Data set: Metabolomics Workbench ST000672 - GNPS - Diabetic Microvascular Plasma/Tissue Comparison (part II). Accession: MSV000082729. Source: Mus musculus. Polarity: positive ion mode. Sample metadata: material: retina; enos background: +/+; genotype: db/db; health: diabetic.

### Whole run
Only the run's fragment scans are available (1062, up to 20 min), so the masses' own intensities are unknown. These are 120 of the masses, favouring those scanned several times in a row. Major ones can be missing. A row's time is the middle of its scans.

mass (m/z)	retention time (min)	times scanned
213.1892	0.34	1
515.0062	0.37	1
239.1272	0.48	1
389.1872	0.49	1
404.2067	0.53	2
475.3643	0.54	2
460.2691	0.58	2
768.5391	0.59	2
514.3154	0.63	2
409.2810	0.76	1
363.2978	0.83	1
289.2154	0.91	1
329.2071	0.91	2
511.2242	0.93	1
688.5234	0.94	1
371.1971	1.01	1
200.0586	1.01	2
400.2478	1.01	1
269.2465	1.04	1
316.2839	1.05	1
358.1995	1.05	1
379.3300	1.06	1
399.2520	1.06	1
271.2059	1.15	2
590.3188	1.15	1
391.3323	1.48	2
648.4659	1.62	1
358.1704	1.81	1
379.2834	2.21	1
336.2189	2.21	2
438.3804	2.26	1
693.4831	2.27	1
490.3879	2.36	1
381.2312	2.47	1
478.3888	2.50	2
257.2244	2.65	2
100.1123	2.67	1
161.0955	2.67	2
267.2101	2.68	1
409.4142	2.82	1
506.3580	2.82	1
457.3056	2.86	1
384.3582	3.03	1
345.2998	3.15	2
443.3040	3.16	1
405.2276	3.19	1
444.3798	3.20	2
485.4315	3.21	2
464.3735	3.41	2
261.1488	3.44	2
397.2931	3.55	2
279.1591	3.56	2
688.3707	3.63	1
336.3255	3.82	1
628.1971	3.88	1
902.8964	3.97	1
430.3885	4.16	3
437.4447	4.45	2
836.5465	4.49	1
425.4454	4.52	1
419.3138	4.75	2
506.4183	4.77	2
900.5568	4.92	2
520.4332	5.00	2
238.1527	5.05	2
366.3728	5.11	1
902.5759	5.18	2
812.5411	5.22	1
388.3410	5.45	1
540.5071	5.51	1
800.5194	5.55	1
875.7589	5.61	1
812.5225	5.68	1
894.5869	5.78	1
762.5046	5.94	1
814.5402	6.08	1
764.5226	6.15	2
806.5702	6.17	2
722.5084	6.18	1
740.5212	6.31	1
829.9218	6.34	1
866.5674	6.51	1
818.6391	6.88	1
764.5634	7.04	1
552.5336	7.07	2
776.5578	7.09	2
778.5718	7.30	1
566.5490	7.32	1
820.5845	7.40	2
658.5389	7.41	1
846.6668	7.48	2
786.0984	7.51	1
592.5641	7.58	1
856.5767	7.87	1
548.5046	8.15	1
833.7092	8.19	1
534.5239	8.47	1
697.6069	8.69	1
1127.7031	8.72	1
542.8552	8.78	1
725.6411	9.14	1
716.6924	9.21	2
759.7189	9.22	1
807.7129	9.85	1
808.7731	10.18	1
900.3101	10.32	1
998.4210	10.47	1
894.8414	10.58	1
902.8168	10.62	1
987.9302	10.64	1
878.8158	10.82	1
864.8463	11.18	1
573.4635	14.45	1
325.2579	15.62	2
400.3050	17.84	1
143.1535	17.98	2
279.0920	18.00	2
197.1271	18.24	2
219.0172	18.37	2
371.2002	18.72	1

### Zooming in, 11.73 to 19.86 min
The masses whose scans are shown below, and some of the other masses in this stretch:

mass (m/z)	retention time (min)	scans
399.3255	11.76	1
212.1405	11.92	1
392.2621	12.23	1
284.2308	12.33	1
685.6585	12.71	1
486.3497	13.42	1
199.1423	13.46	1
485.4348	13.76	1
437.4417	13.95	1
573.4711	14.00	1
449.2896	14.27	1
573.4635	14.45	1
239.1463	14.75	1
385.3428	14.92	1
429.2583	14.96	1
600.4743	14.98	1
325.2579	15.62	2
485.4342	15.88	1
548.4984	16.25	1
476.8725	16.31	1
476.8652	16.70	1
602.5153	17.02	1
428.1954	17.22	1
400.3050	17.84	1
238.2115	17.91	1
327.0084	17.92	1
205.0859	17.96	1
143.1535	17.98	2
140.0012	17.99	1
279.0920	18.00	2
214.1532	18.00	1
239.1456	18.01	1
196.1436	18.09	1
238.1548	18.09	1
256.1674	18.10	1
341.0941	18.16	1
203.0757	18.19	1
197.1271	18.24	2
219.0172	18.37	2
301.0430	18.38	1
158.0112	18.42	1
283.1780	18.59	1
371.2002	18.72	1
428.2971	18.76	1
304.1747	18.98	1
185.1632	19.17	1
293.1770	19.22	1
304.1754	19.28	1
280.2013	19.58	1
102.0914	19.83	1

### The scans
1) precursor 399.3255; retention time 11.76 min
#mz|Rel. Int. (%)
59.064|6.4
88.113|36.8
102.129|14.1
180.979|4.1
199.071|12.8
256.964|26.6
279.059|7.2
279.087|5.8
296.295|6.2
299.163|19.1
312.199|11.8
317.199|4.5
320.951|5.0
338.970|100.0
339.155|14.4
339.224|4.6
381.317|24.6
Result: Losses from the precursor: H2O to 381.317. Small ions: 102.129 C6H16N+, 88.113 C5H14N+.

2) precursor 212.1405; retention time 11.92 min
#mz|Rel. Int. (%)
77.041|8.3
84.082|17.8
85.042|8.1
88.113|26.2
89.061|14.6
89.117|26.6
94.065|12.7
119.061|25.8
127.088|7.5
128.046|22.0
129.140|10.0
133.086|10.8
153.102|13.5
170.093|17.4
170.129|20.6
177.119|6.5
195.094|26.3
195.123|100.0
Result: Losses from the precursor: C3H6 to 170.093. Small ions: 127.088 C6H11N2O+, 94.065 C6H8N+, 88.113 C5H14N+.

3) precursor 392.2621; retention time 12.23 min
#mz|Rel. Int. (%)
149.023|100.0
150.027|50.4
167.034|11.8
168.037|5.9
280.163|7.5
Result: Best ion formula, uncertain: C19H38NO7+. The call may need more than this one scan. Estimated probability 0.61.
Peaks: 149.023 C8H5O3+; 167.034 C8H7O4+

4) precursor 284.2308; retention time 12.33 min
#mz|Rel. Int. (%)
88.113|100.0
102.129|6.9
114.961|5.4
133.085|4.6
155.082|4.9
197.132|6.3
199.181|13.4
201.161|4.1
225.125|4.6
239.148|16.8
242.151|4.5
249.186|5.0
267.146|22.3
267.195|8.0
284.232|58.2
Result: Small ions: 102.129 C6H16N+, 88.113 C5H14N+.

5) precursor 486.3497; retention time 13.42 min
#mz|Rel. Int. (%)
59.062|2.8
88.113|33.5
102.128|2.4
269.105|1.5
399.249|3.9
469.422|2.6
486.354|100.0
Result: Small ions: 102.128 C6H16N+, 88.113 C5H14N+.

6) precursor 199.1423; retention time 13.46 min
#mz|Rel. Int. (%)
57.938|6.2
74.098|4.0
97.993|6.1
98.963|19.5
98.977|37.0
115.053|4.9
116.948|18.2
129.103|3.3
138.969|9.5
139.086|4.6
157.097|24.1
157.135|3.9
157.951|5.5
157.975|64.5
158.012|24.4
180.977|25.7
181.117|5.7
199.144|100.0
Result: Small ions: 157.135 C8H17N2O+, 129.103 C6H13N2O+, 74.098 C4H12N+.

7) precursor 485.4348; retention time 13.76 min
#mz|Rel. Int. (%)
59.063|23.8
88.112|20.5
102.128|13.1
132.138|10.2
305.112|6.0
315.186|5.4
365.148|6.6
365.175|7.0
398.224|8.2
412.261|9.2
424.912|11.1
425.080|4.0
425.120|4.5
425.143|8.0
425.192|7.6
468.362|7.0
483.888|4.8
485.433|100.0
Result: Small ions: 132.138 C7H18NO+, 102.128 C6H16N+, 88.112 C5H14N+.

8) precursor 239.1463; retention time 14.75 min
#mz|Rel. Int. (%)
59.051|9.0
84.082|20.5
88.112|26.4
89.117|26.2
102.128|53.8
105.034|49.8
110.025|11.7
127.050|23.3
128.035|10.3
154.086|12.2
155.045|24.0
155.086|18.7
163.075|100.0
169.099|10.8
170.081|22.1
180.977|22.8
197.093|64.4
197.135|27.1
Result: Losses from the precursor: C2H2O to 197.135. Small ions: 102.128 C6H16N+, 88.112 C5H14N+.

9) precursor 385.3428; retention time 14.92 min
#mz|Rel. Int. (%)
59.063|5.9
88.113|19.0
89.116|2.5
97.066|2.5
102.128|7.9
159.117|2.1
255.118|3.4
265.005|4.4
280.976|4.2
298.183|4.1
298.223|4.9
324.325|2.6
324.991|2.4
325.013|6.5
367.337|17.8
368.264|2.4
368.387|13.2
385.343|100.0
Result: Small ions: 159.117 C12H15+, 102.128 C6H16N+, 97.066 C6H9O+, 88.113 C5H14N+.

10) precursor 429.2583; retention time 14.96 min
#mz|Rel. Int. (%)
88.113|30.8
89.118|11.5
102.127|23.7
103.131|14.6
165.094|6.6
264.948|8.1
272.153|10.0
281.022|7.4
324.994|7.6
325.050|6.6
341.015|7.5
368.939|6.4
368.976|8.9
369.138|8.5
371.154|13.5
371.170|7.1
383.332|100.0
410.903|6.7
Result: Small ions: 102.127 C6H16N+, 88.113 C5H14N+.

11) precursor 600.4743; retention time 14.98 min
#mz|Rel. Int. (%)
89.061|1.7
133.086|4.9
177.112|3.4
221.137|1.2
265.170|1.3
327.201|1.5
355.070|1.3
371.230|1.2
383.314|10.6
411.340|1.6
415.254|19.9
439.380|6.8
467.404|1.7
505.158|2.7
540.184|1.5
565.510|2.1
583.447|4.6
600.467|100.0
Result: Losses from the precursor: NH3 to 583.447. Small ions: 89.061 C4H9O2+.

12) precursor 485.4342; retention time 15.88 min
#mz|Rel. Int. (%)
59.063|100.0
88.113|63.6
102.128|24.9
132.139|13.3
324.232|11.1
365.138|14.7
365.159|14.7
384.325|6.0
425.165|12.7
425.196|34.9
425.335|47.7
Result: Small ions: 132.139 C7H18NO+, 102.128 C6H16N+, 88.113 C5H14N+.

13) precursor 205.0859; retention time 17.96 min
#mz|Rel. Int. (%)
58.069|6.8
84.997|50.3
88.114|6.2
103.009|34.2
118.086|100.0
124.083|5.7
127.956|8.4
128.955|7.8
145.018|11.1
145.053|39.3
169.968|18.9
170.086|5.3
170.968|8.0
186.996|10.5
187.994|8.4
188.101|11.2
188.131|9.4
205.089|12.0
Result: Best ion formula, uncertain: C12H13O3+. The call may need more than this one scan. Much of the strong signal is not assigned to this ion.

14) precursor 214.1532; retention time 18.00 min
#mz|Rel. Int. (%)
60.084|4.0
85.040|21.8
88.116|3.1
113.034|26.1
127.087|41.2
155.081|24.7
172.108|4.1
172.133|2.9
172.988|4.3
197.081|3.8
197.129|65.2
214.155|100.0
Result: Best ion formula, uncertain: C10H20N3O2+. Estimated probability 0.74.
Peaks: 85.040 C3H5N2O+; 113.034 C4H5N2O2+; 127.087 C6H11N2O+ (C4H9NO lost); 155.081 C7H11N2O2+ (C3H9N lost); 172.108 C7H14N3O2+ (C3H6 lost); 172.133 C9H18NO2+ (CH2N2 lost); 197.129 C10H17N2O2+ (NH3 lost); 214.155 C10H20N3O2+ precursor

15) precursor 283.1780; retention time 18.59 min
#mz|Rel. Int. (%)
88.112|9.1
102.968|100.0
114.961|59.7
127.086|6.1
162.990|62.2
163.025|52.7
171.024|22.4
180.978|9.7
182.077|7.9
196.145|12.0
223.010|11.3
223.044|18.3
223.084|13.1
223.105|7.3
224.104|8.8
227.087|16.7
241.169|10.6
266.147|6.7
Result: Losses from the precursor: C2H2O to 241.169. Small ions: 88.112 C5H14N+.

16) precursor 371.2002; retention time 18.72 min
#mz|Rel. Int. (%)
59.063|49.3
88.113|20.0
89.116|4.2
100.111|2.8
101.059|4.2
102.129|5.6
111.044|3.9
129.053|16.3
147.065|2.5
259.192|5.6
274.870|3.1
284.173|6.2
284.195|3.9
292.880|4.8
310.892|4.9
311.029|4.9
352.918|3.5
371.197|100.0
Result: Small ions: 102.129 C6H16N+, 100.111 C6H14N+, 88.113 C5H14N+.

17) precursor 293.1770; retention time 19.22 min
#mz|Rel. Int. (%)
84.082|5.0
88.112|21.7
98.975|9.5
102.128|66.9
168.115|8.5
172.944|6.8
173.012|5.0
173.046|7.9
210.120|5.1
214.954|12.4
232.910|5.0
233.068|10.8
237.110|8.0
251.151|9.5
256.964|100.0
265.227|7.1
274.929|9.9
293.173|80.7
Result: Small ions: 102.128 C6H16N+, 88.112 C5H14N+.

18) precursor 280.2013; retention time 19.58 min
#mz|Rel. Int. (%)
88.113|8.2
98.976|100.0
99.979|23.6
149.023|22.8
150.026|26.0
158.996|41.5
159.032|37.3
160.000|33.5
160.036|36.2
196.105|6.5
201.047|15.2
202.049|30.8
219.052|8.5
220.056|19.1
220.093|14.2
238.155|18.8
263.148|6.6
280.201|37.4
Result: Losses from the precursor: C3H6 to 238.155. Small ions: 88.113 C5H14N+.

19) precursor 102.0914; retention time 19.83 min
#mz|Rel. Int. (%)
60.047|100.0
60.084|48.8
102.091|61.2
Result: Best ion formula, uncertain: C5H12NO+.

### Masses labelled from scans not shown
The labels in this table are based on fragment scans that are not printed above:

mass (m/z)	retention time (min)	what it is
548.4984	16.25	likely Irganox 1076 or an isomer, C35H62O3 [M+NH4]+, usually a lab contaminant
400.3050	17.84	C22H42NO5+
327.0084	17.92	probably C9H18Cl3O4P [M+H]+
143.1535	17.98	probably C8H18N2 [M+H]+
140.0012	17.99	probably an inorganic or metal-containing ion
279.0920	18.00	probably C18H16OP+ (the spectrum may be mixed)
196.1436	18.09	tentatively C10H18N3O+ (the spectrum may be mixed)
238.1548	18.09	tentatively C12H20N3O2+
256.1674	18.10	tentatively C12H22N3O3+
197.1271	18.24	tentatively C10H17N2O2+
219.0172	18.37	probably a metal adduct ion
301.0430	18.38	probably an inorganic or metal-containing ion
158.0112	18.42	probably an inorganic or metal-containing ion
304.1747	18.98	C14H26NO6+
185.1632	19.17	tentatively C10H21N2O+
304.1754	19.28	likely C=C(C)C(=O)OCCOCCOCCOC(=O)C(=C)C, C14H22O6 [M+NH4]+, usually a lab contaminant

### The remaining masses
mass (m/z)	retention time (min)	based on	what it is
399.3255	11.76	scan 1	unknown
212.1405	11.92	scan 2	unknown
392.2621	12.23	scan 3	tentatively C19H38NO7+
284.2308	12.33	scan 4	unknown
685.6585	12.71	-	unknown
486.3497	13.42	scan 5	unknown
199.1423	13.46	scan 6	unknown
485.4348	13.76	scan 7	unknown
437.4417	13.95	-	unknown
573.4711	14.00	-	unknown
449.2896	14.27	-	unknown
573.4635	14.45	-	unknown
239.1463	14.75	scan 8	unknown
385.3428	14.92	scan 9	unknown
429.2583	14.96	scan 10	unknown
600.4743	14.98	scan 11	unknown
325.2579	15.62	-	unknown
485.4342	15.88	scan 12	unknown
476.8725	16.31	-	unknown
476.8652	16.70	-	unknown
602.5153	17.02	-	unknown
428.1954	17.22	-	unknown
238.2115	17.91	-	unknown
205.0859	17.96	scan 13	tentatively C12H13O3+ (the spectrum may be mixed)
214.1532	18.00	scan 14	tentatively C10H20N3O2+
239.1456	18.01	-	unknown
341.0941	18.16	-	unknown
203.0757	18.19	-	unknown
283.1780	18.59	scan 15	unknown
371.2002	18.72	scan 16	unknown
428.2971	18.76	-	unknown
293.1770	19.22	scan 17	unknown
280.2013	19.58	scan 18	unknown
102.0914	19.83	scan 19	tentatively C5H12NO+